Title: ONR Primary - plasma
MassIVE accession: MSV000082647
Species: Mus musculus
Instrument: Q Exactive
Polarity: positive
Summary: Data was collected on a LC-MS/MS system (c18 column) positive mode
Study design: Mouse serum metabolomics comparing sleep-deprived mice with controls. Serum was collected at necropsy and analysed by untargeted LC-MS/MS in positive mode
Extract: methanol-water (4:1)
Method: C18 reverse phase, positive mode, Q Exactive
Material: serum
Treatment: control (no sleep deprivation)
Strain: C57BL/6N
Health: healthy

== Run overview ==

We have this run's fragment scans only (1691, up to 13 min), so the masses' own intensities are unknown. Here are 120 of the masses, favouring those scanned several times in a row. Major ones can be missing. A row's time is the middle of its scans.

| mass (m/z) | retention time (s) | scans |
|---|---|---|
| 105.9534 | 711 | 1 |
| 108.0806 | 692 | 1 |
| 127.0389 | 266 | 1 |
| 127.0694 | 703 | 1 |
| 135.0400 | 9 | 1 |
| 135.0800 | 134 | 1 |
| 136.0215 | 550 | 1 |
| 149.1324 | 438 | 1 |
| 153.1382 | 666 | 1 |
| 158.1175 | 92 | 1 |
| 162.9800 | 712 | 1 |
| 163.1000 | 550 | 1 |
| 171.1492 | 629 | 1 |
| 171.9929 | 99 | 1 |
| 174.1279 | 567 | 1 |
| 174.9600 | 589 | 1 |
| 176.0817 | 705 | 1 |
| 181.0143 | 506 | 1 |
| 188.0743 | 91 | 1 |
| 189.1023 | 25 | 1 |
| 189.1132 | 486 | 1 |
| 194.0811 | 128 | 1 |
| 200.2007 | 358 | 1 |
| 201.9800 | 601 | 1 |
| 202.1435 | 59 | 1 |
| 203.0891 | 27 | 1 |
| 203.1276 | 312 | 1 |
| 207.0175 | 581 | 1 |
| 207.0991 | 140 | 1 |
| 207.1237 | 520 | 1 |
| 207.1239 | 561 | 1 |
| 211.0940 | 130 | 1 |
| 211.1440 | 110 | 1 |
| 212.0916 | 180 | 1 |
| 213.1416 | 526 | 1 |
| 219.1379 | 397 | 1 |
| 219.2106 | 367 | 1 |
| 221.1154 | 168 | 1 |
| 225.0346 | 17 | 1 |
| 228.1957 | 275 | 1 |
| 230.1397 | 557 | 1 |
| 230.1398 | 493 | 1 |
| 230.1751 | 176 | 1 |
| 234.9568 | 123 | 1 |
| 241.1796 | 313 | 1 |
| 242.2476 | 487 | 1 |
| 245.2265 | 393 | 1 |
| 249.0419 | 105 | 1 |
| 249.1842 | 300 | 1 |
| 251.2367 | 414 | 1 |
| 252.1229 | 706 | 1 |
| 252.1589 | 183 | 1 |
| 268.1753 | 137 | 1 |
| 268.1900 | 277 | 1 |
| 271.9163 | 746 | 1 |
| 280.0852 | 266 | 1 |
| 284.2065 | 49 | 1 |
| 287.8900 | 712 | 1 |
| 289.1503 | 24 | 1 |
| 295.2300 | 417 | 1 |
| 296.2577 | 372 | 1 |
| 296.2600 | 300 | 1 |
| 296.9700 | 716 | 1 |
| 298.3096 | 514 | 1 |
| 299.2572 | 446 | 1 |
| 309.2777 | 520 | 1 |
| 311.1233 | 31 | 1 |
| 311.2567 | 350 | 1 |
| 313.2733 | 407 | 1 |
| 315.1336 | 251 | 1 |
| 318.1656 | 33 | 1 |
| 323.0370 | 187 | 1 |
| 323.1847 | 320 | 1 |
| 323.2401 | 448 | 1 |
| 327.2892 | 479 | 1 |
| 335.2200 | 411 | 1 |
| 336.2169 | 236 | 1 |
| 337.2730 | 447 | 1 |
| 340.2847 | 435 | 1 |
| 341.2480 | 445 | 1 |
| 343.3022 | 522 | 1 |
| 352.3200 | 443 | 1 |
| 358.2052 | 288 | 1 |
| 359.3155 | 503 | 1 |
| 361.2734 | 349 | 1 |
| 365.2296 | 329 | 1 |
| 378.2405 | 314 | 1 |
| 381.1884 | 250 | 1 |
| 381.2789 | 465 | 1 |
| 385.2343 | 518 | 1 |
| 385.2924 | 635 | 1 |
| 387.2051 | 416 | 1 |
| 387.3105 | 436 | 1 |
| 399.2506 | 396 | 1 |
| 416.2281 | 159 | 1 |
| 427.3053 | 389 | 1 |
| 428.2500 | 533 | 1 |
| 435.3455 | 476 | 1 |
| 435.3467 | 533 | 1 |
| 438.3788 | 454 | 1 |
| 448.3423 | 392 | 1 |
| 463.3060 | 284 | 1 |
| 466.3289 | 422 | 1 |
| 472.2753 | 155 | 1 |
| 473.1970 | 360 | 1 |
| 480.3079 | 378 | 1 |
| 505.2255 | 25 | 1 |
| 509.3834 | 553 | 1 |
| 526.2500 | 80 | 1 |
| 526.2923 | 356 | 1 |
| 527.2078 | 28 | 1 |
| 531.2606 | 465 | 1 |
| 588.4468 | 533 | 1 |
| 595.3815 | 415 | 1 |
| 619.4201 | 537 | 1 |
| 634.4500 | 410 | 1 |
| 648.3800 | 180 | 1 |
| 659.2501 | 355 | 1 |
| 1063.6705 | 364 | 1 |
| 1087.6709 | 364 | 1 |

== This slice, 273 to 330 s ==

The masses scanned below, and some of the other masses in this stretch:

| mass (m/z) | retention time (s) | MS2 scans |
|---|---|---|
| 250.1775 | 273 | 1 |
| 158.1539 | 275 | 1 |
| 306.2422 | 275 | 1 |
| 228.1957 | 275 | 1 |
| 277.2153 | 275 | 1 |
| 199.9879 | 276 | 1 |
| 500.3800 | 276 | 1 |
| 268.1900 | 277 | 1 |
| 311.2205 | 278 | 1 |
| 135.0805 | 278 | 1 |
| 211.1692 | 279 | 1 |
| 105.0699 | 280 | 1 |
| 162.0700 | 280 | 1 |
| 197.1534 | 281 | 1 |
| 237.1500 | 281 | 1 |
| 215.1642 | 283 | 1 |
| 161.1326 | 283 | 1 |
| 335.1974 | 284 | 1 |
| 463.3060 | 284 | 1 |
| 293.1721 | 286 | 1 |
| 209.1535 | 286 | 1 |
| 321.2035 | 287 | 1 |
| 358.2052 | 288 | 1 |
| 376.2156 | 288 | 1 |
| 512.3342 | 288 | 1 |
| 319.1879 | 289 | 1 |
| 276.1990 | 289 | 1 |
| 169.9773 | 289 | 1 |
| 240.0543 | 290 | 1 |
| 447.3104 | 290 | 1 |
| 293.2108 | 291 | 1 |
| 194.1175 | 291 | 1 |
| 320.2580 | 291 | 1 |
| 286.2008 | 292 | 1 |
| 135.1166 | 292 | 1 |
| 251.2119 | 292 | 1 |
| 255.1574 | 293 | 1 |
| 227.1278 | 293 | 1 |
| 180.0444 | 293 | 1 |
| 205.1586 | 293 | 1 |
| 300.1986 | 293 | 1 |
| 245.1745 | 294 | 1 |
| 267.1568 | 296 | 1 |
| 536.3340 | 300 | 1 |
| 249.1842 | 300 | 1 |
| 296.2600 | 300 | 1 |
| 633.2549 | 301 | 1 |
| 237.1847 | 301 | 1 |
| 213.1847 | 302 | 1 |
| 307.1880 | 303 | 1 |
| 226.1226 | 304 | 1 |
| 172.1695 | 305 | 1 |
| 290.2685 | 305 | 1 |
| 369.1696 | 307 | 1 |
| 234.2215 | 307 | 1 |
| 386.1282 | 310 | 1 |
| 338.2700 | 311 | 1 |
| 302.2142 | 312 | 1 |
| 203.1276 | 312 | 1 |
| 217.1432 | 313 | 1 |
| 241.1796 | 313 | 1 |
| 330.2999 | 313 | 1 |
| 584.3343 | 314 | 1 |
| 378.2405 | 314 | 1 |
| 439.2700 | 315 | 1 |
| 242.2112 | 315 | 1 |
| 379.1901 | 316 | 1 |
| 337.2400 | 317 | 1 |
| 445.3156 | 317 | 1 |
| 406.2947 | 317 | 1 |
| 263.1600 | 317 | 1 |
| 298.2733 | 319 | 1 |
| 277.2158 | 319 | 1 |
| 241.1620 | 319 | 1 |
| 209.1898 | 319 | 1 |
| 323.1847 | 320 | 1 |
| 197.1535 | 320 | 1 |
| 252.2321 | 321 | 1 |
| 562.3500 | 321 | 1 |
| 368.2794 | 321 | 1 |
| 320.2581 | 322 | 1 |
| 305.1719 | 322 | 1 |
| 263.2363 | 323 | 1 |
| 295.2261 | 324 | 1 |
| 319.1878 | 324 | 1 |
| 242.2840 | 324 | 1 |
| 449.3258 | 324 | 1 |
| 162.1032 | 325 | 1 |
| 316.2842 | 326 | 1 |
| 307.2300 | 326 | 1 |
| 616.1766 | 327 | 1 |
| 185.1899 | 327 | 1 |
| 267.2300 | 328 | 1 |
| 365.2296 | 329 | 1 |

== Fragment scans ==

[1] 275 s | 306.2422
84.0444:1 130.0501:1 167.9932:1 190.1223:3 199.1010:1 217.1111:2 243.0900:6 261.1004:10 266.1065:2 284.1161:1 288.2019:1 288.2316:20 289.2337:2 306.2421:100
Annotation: Ion formula probably C19H32NO2+.
Peak assignments:
- 190.1223 C12H16NO+
- 288.2316 C19H30NO+ (loss of H2O)
- 306.2421 C19H32NO2+ (precursor)

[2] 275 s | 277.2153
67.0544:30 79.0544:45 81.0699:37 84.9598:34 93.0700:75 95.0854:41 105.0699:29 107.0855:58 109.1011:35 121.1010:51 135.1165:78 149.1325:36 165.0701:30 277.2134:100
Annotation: Candidate ion formulas, none certain: C18H29O2+, score 0.75. Under C18H29O2+: fragment formulas: 149.1325 C11H17+, 135.1165 C10H15+, 121.1010 C9H13+, 109.1011 C8H13+, 107.0855 C8H11+, 105.0699 C8H9+, 95.0854 C7H11+, 93.0700 C7H9+, 81.0699 C6H9+, 79.0544 C6H7+, 67.0544 C5H7+. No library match.

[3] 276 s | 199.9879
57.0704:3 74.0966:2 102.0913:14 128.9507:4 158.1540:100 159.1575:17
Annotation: Reads as inorganic or metal-containing ion.

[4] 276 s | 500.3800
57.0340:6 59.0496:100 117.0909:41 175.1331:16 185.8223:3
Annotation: Likely PPG (8), CC(O)COC(C)COC(C)COC(C)COC(C)COC(C)COC(C)COC(C)CO (C24H50O9, [M+NH4]+).
Peak assignments:
- 57.0340 C3H5O+
- 59.0496 C3H7O+
- 117.0909 C6H13O2+
- 175.1331 C9H19O3+
Structure candidates for C24H50O9 [M+NH4]+, most likely first:
- PPG (8), CC(O)COC(C)COC(C)COC(C)COC(C)COC(C)COC(C)COC(C)CO (0.72)
- CC(O)COC(C)COC(C)COC(C)COCC(C)OCC(C)OCC(C)OCC(C)O (0.06)
- none of these (0.22)

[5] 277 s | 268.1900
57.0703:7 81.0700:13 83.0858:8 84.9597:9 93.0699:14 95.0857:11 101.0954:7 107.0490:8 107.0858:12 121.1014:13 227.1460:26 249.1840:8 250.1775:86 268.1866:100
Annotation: Small ions: 121.1014 C9H13+, 107.0858 C8H11+, 107.0490 C7H7O+, 95.0857 C7H11+, 93.0699 C7H9+, 83.0858 C6H11+, 81.0700 C6H9+, 57.0703 C4H9+. Formula: undetermined. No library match.

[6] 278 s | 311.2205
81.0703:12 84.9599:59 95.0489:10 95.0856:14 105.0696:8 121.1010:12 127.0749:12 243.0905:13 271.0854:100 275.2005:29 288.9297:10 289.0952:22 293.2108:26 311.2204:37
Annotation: The ion is C18H31O4+. A better scan would help confirm this.

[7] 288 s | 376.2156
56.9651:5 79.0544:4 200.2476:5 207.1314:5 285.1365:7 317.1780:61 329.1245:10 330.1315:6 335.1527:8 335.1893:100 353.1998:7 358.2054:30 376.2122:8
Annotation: Losses from the precursor: H2O to 358.2054. Candidate ion formulas, none certain: C18H34NO5S+, score 0.39. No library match.

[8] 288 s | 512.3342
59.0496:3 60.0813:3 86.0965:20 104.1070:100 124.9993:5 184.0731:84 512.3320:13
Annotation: Tentatively the lipid LPC 16:0;O (C24H50NO8P, [M+H]+).
Peak assignments:
- 86.0965 C5H12N+
- 104.1070 C5H14NO+
- 124.9993 C2H6O4P+
- 184.0731 C5H15NO4P+
- 512.3320 C24H51NO8P+ (precursor)

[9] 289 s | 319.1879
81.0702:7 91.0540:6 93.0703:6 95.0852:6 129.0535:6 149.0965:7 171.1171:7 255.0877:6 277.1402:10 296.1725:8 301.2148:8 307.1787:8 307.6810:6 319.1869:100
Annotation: Ion formula probably C17H28NaO4+.
Peak assignments:
- 81.0702 C6H9+
- 91.0540 C7H7+
- 93.0703 C7H9+
- 95.0852 C7H11+
- 149.0965 C10H13O+
- 171.1171 C13H15+
- 277.1402 C14H22NaO4+ (loss of C3H6)
- 319.1869 C17H28NaO4+ (precursor)

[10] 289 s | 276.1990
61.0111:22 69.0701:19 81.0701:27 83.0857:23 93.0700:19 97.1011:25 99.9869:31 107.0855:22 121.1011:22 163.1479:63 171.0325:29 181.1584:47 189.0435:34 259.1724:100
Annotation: Losses from the precursor: NH3 to 259.1724. Candidate ion formulas, none certain: C14H30NO2S+, score 0.74. Top candidate: [M+H]+ of C14H29NO2S. Under C14H30NO2S+: assigned ions: 259.1724 C14H27O2S+, 181.1584 C12H21O+, 163.1479 C12H19+, 121.1011 C9H13+, 107.0855 C8H11+, 97.1011 C7H13+, 93.0700 C7H9+, 83.0857 C6H11+, 81.0701 C6H9+, 69.0701 C5H9+, 61.0111 C2H5S+. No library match.

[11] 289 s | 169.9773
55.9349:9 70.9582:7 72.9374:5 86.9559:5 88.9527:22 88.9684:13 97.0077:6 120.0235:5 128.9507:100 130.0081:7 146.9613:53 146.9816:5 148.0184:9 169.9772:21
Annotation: Reads as inorganic or metal-containing ion.

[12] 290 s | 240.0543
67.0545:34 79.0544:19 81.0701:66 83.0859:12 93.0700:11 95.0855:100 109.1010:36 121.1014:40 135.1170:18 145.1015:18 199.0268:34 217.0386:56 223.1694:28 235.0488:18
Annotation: Small ions: 95.0855 C7H11+, 93.0700 C7H9+, 83.0859 C6H11+, 81.0701 C6H9+, 79.0544 C6H7+, 67.0545 C5H7+. Formula: undetermined. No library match.

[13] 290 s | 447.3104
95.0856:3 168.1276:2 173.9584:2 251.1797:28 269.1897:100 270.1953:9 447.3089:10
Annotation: C27H43O5+; most likely C27H42O5 as [M+H]+. No structure assigned. Likely class: Steroids and steroid derivatives.
Peak assignments:
- 269.1897 C19H25O+
- 447.3089 C27H43O5+ (precursor)

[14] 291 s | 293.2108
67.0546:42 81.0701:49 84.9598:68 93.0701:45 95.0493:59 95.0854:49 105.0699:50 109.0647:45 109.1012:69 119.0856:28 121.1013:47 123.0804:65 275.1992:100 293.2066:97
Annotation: C18H29O3+; most likely C18H28O3 as [M+H]+. No structure assigned.
Peak assignments:
- 67.0546 C5H7+
- 81.0701 C6H9+
- 93.0701 C7H9+
- 95.0493 C6H7O+
- 95.0854 C7H11+
- 105.0699 C8H9+
- 109.0647 C7H9O+
- 109.1012 C8H13+
- 119.0856 C9H11+
- 121.1013 C9H13+
- 123.0804 C8H11O+

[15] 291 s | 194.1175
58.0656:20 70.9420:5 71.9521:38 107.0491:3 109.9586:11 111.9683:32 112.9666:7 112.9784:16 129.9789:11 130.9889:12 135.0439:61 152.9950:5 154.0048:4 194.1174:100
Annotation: C11H16NO2+; most likely C11H16NO2 as [M]+. No structure assigned.

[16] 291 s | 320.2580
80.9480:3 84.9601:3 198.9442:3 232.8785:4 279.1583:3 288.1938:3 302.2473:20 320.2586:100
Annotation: Ion formula probably C20H34NO2+.
Peak assignments:
- 302.2473 C20H32NO+ (loss of H2O)
- 320.2586 C20H34NO2+ (precursor)

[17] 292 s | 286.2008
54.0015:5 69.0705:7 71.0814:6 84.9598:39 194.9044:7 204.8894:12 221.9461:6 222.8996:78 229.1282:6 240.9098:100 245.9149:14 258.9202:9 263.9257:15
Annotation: Reads as inorganic or metal-containing ion.

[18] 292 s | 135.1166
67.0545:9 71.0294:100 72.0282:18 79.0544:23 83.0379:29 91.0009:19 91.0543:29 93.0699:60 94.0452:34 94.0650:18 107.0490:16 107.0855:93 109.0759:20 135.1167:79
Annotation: The ion is C10H15+.

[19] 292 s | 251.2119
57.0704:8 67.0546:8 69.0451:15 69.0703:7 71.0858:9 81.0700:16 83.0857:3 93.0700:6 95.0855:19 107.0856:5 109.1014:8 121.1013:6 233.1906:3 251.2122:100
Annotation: Candidate ion formulas, none certain: C15H27N2O+, score 0.71. Top candidate: [M+H]+ of C15H26N2O. Under C15H27N2O+: peaks explained: 121.1013 C9H13+, 109.1014 C8H13+, 107.0856 C8H11+, 95.0855 C7H11+, 93.0700 C7H9+, 83.0857 C6H11+, 81.0700 C6H9+, 71.0858 C5H11+, 69.0703 C5H9+, 69.0451 C3H5N2+, 67.0546 C5H7+, 57.0704 C4H9+. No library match.

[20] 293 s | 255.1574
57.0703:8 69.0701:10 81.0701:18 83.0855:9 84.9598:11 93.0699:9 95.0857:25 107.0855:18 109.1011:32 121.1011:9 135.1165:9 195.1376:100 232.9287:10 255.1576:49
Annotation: C14H23O4+; most likely C14H22O4 as [M+H]+. No structure assigned.
Peak assignments:
- 57.0703 C4H9+
- 69.0701 C5H9+
- 81.0701 C6H9+
- 83.0855 C6H11+
- 93.0699 C7H9+
- 95.0857 C7H11+
- 107.0855 C8H11+
- 109.1011 C8H13+
- 121.1011 C9H13+
- 135.1165 C10H15+
- 195.1376 C12H19O2+ (loss of C2H4O2)
- 255.1576 C14H23O4+ (precursor)

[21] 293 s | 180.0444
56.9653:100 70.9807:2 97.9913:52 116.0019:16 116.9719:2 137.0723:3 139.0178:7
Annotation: Probably not a sample metabolite as such: calcium adduct ion, CaC6H10N3O+.

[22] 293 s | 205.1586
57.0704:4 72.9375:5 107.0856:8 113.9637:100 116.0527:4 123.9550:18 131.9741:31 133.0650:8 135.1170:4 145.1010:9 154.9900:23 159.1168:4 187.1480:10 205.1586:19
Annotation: The ion is C14H21O+. Much of the strong signal is not assigned to this ion.

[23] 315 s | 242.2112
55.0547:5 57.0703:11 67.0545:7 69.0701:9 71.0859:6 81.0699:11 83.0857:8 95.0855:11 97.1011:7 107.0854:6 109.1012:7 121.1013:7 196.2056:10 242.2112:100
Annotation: The ion is C14H28NO2+.
Peak assignments:
- 55.0547 C4H7+
- 57.0703 C4H9+
- 67.0545 C5H7+
- 69.0701 C5H9+
- 71.0859 C5H11+
- 81.0699 C6H9+
- 83.0857 C6H11+
- 95.0855 C7H11+
- 97.1011 C7H13+
- 107.0854 C8H11+
- 109.1012 C8H13+
- 121.1013 C9H13+
- 196.2056 C13H26N+ (loss of CH2O2)
- 242.2112 C14H28NO2+ (precursor)

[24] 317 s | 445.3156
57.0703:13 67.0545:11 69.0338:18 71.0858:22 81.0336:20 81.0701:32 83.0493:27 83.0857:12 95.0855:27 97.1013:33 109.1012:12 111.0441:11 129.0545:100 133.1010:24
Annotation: The ion is C24H45O7+.
Peak assignments:
- 57.0703 C4H9+
- 67.0545 C5H7+
- 69.0338 C4H5O+
- 71.0858 C5H11+
- 81.0336 C5H5O+
- 81.0701 C6H9+
- 83.0493 C5H7O+
- 83.0857 C6H11+
- 95.0855 C7H11+
- 97.1013 C7H13+
- 109.1012 C8H13+
- 111.0441 C6H7O2+
- 129.0545 C6H9O3+
- 133.1010 C10H13+

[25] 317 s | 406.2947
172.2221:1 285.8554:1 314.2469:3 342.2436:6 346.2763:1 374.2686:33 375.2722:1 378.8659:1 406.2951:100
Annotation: C24H40NO4+; most likely C24H39NO4 as [M+H]+. No structure assigned.
Peak assignments:
- 314.2469 C21H32NO+ (loss of C3H8O3)
- 342.2436 C22H32NO2+
- 374.2686 C23H36NO3+ (loss of CH4O)
- 406.2951 C24H40NO4+ (precursor)
Structure candidates for C24H39NO4 [M+H]+, most likely first:
- CCN1CC2(C)CCC(OC)C34C5CC6C(OC)CC(OC)(C(CC23)C14)C5C6O (0.14)
- none of these (0.86)

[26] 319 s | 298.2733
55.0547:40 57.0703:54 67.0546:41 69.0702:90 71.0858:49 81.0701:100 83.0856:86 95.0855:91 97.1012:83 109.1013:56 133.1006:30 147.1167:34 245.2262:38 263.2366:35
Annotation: The ion is C18H36NO2+.
Peak assignments:
- 55.0547 C4H7+
- 57.0703 C4H9+
- 67.0546 C5H7+
- 69.0702 C5H9+
- 71.0858 C5H11+
- 81.0701 C6H9+
- 83.0856 C6H11+
- 95.0855 C7H11+
- 97.1012 C7H13+
- 109.1013 C8H13+
- 133.1006 C10H13+
- 147.1167 C11H15+
- 245.2262 C18H29+ (loss of 2 H2O + NH3)
- 263.2366 C18H31O+ (loss of H2O + NH3)

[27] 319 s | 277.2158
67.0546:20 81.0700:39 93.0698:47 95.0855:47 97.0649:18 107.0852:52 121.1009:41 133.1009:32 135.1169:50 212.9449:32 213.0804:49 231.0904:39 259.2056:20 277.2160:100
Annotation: The ion is C18H29O2+. Possibly formed in the source.
Peak assignments:
- 67.0546 C5H7+
- 81.0700 C6H9+
- 93.0698 C7H9+
- 95.0855 C7H11+
- 97.0649 C6H9O+
- 107.0852 C8H11+
- 121.1009 C9H13+
- 133.1009 C10H13+
- 135.1169 C10H15+
- 259.2056 C18H27O+ (loss of H2O)
- 277.2160 C18H29O2+ (precursor)

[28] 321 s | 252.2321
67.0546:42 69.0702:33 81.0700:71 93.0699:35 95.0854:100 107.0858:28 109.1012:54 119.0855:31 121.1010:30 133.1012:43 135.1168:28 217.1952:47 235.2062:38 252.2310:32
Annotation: The ion is C16H30NO+.
Peak assignments:
- 67.0546 C5H7+
- 69.0702 C5H9+
- 81.0700 C6H9+
- 93.0699 C7H9+
- 95.0854 C7H11+
- 107.0858 C8H11+
- 109.1012 C8H13+
- 119.0855 C9H11+
- 121.1010 C9H13+
- 133.1012 C10H13+
- 135.1168 C10H15+
- 217.1952 C16H25+ (loss of H2O + NH3)
- 235.2062 C16H27O+ (loss of NH3)
- 252.2310 C16H30NO+ (precursor)

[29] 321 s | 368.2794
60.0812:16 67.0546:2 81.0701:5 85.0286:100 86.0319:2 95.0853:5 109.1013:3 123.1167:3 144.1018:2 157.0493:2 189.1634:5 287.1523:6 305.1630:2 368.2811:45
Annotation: The ion is C21H38NO4+.
Peak assignments:
- 60.0812 C3H10N+
- 81.0701 C6H9+
- 85.0286 C4H5O2+
- 95.0853 C7H11+
- 189.1634 C14H21+
- 368.2811 C21H38NO4+ (precursor)

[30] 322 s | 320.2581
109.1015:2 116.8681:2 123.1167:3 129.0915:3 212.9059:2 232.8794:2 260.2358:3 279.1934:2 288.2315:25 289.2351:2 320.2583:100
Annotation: The ion is C20H34NO2+.
Peak assignments:
- 109.1015 C8H13+
- 123.1167 C9H15+
- 129.0915 C7H13O2+
- 288.2315 C19H30NO+ (loss of CH4O)
- 320.2583 C20H34NO2+ (precursor)
Structure candidates for C20H33NO2 [M+H]+, most likely first:
- methyl 4-(dodecylamino)benzoate, CCCCCCCCCCCCNc1ccc(C(=O)OC)cc1 (0.10)
- COC1CC2C3C(C)CC4NC(=O)CCC4(C)C3CCC2(C)C1 (0.06)
- COC1CCC2C3CCC4N(C)C(=O)CCC4(C)C3CCC12C (0.04)
- none of these (0.80)

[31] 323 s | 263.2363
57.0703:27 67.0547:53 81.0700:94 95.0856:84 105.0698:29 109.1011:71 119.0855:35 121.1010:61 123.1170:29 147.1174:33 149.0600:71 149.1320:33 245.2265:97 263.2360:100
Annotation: The ion is C18H31O+.
Peak assignments:
- 57.0703 C4H9+
- 67.0547 C5H7+
- 81.0700 C6H9+
- 95.0856 C7H11+
- 105.0698 C8H9+
- 109.1011 C8H13+
- 119.0855 C9H11+
- 121.1010 C9H13+
- 123.1170 C9H15+
- 147.1174 C11H15+
- 149.1320 C11H17+
- 245.2265 C18H29+ (loss of H2O)
- 263.2360 C18H31O+ (precursor)

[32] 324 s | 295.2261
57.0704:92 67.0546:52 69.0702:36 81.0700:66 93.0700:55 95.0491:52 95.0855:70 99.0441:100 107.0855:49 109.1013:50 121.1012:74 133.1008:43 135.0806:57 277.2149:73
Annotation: C18H31O3+ fits the precursor's mass; [M+H]+ of C18H30O3. Structure not assigned.
Peak assignments:
- 57.0704 C4H9+
- 67.0546 C5H7+
- 69.0702 C5H9+
- 81.0700 C6H9+
- 93.0700 C7H9+
- 95.0491 C6H7O+
- 95.0855 C7H11+
- 99.0441 C5H7O2+
- 107.0855 C8H11+
- 109.1013 C8H13+
- 121.1012 C9H13+
- 133.1008 C10H13+
- 135.0806 C9H11O+

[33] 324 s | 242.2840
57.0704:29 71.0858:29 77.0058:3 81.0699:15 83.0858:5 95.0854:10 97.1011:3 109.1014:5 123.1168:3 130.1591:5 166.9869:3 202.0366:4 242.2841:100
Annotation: The ion is C16H36N+.
Peak assignments:
- 57.0704 C4H9+
- 71.0858 C5H11+
- 83.0858 C6H11+
- 97.1011 C7H13+
- 130.1591 C8H20N+
- 242.2841 C16H36N+ (precursor)

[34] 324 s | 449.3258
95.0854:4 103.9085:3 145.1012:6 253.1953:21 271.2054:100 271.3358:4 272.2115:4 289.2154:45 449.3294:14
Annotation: C27H45O5+; most likely C27H44O5 as [M+H]+. No structure assigned.
Peak assignments:
- 95.0854 C7H11+
- 145.1012 C11H13+
- 271.2054 C19H27O+
- 289.2154 C19H29O2+
- 449.3294 C27H45O5+ (precursor)
Structure candidates for C27H44O5 [M+H]+, most likely first:
- Asperagenin, CC1C2C(CC3C4CC(O)C5CC(O)CCC5(C)C4CCC32C)OC12CCC(C)(O)CO2 (0.07)
- CC1C2C(CC3C4CCC5CC(O)CC(O)C5(C)C4CCC32C)OC12CCC(C)(O)CO2 (0.03)
- none of these (0.90)

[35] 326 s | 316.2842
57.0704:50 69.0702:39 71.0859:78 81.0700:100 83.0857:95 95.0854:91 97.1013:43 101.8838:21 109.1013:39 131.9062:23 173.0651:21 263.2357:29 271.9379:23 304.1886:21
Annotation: The ion is C18H38NO3+.
Peak assignments:
- 57.0704 C4H9+
- 69.0702 C5H9+
- 71.0859 C5H11+
- 81.0700 C6H9+
- 83.0857 C6H11+
- 95.0854 C7H11+
- 97.1013 C7H13+
- 109.1013 C8H13+

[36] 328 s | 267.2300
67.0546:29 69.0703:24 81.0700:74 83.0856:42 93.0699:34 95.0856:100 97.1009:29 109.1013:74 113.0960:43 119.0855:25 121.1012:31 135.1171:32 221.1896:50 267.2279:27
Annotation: The ion is C17H31O2+.
Peak assignments:
- 67.0546 C5H7+
- 69.0703 C5H9+
- 81.0700 C6H9+
- 83.0856 C6H11+
- 93.0699 C7H9+
- 95.0856 C7H11+
- 97.1009 C7H13+
- 109.1013 C8H13+
- 113.0960 C7H13O+
- 119.0855 C9H11+
- 121.1012 C9H13+
- 135.1171 C10H15+
- 221.1896 C15H25O+ (loss of C2H6O)

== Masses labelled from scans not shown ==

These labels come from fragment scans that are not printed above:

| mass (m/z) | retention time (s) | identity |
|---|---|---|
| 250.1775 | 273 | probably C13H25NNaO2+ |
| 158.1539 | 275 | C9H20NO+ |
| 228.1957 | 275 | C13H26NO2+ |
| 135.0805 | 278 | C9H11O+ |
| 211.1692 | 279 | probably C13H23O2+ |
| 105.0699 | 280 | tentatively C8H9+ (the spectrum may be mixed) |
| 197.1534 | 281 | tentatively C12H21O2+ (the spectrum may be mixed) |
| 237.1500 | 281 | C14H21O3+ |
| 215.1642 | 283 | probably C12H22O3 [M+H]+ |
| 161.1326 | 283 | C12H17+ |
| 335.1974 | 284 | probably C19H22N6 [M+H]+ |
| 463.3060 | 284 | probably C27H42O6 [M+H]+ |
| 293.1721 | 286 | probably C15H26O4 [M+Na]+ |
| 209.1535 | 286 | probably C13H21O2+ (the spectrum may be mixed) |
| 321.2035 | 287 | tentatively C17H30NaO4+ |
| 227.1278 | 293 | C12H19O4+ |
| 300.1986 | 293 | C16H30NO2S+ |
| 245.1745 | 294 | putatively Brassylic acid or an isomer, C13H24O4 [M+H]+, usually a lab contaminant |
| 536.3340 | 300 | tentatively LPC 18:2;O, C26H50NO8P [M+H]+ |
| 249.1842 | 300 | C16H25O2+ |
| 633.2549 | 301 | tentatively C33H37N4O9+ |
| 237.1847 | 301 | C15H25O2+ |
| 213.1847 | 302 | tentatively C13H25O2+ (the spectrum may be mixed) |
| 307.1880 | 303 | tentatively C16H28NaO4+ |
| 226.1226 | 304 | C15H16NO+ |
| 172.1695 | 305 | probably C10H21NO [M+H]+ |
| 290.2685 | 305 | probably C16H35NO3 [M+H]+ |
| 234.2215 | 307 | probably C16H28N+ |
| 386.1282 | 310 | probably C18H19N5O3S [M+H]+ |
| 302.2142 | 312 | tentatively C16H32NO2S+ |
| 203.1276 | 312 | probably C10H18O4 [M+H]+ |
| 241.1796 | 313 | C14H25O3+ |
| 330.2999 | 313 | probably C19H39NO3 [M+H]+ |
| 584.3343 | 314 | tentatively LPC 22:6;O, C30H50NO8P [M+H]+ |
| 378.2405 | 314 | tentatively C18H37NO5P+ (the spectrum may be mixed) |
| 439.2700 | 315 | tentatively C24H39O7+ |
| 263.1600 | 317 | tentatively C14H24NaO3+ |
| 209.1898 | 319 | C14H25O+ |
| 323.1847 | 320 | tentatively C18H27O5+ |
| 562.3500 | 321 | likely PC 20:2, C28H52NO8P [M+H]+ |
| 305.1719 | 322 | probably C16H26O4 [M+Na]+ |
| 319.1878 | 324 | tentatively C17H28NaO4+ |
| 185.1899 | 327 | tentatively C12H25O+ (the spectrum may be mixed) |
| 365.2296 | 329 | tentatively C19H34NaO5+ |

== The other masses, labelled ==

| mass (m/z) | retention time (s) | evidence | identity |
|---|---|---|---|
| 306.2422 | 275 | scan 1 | tentatively C19H32NO2+ |
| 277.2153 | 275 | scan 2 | no label |
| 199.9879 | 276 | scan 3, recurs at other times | probably an inorganic or metal-containing ion (perhaps background, or a peak's tail) |
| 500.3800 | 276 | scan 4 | likely PPG (8), C24H50O9 [M+NH4]+, usually a lab contaminant |
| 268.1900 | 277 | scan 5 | no label |
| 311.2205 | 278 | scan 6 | probably C18H31O4+ |
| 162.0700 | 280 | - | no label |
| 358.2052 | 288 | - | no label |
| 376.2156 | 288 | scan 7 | no label |
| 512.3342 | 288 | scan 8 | tentatively LPC 16:0;O, C24H50NO8P [M+H]+ |
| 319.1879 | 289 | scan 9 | tentatively C17H28NaO4+ |
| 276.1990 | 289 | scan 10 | no label |
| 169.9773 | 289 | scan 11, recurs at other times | probably an inorganic or metal-containing ion (perhaps background, or a peak's tail) |
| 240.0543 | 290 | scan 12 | no label |
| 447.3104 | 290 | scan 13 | probably C27H42O5 [M+H]+ |
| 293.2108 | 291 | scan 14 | probably C18H28O3 [M+H]+ |
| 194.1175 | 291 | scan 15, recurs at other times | probably C11H16NO2 [M]+ (perhaps background, or a peak's tail) |
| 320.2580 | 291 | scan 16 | tentatively C20H34NO2+ |
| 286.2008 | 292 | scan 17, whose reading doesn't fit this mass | no label |
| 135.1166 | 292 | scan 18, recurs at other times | probably C10H15+ (perhaps background, or a peak's tail) |
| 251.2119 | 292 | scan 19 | no label |
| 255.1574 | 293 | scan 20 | probably C14H22O4 [M+H]+ |
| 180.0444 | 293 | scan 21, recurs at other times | probably a calcium adduct ion (perhaps background, or a peak's tail) |
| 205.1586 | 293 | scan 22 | probably C14H21O+ (the spectrum may be mixed) |
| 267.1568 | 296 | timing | probably [M+Na]+ of the molecule that gives 245.1745 (putatively Brassylic acid or an isomer), usually a lab contaminant |
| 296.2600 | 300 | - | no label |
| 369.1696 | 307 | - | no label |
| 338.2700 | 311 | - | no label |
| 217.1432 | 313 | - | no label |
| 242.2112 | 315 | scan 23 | C14H28NO2+ |
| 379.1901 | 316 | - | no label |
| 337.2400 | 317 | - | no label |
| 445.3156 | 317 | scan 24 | C24H45O7+ |
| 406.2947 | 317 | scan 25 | probably C24H39NO4 [M+H]+ |
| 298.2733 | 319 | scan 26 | C18H36NO2+ |
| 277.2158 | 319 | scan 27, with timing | probably [M+H-H2O]+ of the molecule that gives 295.2261 (C18H30O3) |
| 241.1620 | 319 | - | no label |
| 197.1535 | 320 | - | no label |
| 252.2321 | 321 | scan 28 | C16H30NO+ |
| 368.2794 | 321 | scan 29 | C21H38NO4+ |
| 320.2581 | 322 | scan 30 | C20H34NO2+ |
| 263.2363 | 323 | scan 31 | C18H31O+ |
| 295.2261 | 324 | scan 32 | probably C18H30O3 [M+H]+ |
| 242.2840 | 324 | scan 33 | C16H36N+ |
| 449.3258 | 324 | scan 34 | probably C27H44O5 [M+H]+ |
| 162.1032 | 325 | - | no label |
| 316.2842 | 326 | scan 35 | C18H38NO3+ |
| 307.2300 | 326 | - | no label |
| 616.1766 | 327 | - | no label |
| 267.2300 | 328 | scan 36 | C17H31O2+ |

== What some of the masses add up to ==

- At 294 s, 2 masses probably come from one molecule, putatively Brassylic acid or an isomer (C13H24O4), usually a lab contaminant: 245.1745 [M+H]+ and 267.1568 [M+Na]+.
- At 324 s, 2 masses probably come from one molecule, C18H30O3: 295.2261 [M+H]+ and 277.2158 [M+H-H2O]+.